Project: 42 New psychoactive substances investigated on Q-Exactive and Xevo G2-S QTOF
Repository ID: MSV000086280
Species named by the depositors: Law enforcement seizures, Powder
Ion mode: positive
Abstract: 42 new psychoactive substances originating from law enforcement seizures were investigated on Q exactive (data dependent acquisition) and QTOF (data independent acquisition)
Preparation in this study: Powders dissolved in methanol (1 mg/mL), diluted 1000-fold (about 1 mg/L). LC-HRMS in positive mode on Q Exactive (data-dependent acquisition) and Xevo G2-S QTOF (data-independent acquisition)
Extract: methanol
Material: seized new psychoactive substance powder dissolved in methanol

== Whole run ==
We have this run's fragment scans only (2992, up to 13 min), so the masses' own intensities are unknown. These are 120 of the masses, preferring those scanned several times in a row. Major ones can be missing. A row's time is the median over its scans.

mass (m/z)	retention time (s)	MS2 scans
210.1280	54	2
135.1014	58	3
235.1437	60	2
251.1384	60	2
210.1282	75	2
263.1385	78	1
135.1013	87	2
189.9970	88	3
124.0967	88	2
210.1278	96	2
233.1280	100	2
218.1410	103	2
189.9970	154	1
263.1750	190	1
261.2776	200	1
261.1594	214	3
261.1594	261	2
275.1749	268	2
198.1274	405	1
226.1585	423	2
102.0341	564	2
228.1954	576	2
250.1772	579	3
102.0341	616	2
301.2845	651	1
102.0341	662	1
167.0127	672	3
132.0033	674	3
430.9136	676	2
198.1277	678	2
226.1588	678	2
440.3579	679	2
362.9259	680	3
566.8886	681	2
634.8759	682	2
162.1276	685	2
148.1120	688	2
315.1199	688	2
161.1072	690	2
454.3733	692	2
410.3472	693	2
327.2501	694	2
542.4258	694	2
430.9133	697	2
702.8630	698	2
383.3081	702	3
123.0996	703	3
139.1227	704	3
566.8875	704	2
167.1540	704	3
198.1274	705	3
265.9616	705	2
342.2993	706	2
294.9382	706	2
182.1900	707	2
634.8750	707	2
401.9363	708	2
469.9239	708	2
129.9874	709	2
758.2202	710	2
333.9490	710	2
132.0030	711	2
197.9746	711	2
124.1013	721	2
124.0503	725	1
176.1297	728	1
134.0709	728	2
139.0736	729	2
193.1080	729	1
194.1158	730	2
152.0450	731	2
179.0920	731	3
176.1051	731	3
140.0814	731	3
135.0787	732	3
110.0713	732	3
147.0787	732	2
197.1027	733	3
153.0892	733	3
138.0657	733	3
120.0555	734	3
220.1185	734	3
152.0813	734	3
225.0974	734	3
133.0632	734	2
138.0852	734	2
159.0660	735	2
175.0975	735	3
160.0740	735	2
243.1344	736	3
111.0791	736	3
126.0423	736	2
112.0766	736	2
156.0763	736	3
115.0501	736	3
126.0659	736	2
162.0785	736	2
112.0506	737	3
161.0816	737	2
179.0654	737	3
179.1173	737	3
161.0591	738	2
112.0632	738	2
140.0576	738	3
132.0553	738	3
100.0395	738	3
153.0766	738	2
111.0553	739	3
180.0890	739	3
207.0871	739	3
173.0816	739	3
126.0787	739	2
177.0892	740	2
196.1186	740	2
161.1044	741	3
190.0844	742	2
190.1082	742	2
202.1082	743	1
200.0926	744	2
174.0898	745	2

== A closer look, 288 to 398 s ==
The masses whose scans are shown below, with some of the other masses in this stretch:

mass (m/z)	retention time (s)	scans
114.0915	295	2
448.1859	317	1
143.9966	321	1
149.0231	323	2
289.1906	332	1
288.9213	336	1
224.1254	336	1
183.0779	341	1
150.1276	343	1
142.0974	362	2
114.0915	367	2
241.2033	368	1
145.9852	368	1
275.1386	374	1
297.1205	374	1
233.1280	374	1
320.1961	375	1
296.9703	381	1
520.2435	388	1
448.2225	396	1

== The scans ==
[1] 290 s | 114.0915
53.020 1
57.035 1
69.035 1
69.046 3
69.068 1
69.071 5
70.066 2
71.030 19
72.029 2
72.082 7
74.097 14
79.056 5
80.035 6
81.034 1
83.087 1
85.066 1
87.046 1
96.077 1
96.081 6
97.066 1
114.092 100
Likely formula C6H11NO ([M+H]+, ion C6H12NO+).
Fragment ions: m/z 114.092 C6H12NO+ (precursor) | m/z 97.066 C6H9O+ (loss of NH3) | m/z 96.081 C6H10N+ (loss of H2O) | m/z 85.066 C5H9O+ (loss of CH3N) | m/z 79.056 C6H7+ (loss of H2O + NH3) | m/z 72.082 C4H10N+ (loss of C2H2O) | m/z 70.066 C4H8N+ (loss of C2H4O) | m/z 69.071 C5H9+ (loss of CH3NO) | m/z 57.035 C3H5O+ (loss of C3H7N)
Chance of each structure for C6H11NO [M+H]+: Caprolactam, OC1=NCCCCC1 0.39 | azepan-4-one, O=C1CCCNCC1 0.03 | 2-Acetylpyrrolidine, CC(=O)C1CCCN1 0.03 | not listed 0.55

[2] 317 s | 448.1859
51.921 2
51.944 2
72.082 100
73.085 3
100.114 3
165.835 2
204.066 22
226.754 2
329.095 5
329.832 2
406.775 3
By mass alone: 72.082 C4H10N+. Candidate ion formulas, none certain: C25H26N3O5+, score 0.18. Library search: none.

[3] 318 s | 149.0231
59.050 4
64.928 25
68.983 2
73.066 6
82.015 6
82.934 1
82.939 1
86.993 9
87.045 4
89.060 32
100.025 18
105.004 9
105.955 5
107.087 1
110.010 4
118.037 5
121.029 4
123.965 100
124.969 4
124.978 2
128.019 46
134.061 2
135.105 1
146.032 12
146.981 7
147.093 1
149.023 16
No confident formula. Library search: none.

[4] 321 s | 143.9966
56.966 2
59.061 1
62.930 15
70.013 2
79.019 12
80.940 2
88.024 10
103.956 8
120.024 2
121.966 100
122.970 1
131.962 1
Reads as inorganic or metal-containing ion.

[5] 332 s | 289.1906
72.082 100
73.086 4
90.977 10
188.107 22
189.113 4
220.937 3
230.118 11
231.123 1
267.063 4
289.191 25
Precursor loses C3H9N to 230.118. Candidate ion formulas, none certain: C17H25N2O2+, score 0.63. If right, neutral C17H24N2O2, [M+H]+. Assuming C17H25N2O2+: assigned product ions: 230.118 C14H16NO2+, 188.107 C12H14NO+, 72.082 C4H10N+. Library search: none.

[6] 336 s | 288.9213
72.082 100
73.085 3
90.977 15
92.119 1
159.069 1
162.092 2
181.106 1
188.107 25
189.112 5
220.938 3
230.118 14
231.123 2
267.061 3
Reads as inorganic or metal-containing ion. This scan alone may not settle the call.

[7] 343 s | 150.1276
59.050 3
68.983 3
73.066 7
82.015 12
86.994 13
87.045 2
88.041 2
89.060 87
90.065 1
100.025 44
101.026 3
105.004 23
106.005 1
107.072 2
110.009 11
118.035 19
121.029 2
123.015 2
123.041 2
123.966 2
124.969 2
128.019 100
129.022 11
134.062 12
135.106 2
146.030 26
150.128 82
No confident formula. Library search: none.

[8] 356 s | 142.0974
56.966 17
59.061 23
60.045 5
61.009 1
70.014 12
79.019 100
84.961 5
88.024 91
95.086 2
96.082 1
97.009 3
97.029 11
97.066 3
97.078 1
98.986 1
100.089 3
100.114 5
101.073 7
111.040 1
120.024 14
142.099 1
Likely formula C6H11N3O ([M+H]+, ion C6H12N3O+). Much of the strong signal is not assigned to this ion.

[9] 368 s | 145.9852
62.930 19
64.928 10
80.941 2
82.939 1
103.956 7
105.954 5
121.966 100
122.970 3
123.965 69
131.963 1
Reads as inorganic or metal-containing ion.

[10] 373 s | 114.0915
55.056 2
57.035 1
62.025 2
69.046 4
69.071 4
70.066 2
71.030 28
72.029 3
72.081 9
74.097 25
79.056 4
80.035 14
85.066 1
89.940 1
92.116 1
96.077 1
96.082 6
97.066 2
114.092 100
Likely formula C6H11NO ([M+H]+, ion C6H12NO+).

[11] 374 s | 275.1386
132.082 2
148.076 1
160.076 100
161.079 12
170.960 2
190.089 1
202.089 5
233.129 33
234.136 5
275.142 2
Precursor loses C2H2O to 233.129. Candidate ion formulas, none certain: C15H19N2O3+, score 0.85. If right, neutral C15H18N2O3, [M+H]+. Assuming C15H19N2O3+: fragment formulas: 233.129 C13H17N2O2+, 160.076 C10H10NO+. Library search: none.

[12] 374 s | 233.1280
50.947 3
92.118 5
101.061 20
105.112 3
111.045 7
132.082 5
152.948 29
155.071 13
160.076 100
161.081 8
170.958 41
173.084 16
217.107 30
By mass alone: 132.082 C9H10N+, 101.061 C5H9O2+. No confident formula. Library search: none.

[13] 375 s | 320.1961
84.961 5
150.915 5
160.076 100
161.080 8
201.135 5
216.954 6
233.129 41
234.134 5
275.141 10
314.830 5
Precursor loses C2H7N to 275.141. Candidate ion formulas, none certain: C17H26N3O3+, score 0.58. If right, neutral C17H25N3O3, [M+H]+. Assuming C17H26N3O3+: peaks explained: 275.141 C15H19N2O3+, 233.129 C13H17N2O2+, 160.076 C10H10NO+. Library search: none.

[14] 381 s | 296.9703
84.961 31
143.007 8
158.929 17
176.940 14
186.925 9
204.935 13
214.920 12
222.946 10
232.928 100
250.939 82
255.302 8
Reads as inorganic or metal-containing ion.

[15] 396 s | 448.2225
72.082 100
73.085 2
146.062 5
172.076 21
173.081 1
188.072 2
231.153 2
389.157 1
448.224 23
Best ion formula, uncertain: C26H30N3O4+.
Fragment ions: m/z 448.224 C26H30N3O4+ (precursor) | m/z 172.076 C11H10NO+ | m/z 146.062 C9H8NO+ | m/z 72.082 C4H10N+

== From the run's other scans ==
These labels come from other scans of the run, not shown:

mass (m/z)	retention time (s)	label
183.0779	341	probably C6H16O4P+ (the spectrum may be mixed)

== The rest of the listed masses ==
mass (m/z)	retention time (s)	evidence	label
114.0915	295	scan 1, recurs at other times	probably C6H11NO [M+H]+ (perhaps background, or a peak's tail)
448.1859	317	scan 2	no label
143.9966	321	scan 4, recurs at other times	probably an inorganic or metal-containing ion (perhaps background, or a peak's tail)
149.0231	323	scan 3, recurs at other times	no label (perhaps background, or a peak's tail)
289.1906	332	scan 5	no label
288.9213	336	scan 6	probably an inorganic or metal-containing ion
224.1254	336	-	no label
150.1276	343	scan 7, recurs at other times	no label (perhaps background, or a peak's tail)
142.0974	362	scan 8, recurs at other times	probably C6H11N3O [M+H]+ (the spectrum may be mixed) (perhaps background, or a peak's tail)
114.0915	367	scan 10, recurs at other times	probably C6H11NO [M+H]+ (perhaps background, or a peak's tail)
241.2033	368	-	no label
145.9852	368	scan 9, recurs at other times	probably an inorganic or metal-containing ion (perhaps background, or a peak's tail)
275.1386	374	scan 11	no label
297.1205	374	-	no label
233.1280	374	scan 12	no label
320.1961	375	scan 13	no label
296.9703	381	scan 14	probably an inorganic or metal-containing ion
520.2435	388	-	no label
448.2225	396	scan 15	tentatively C26H30N3O4+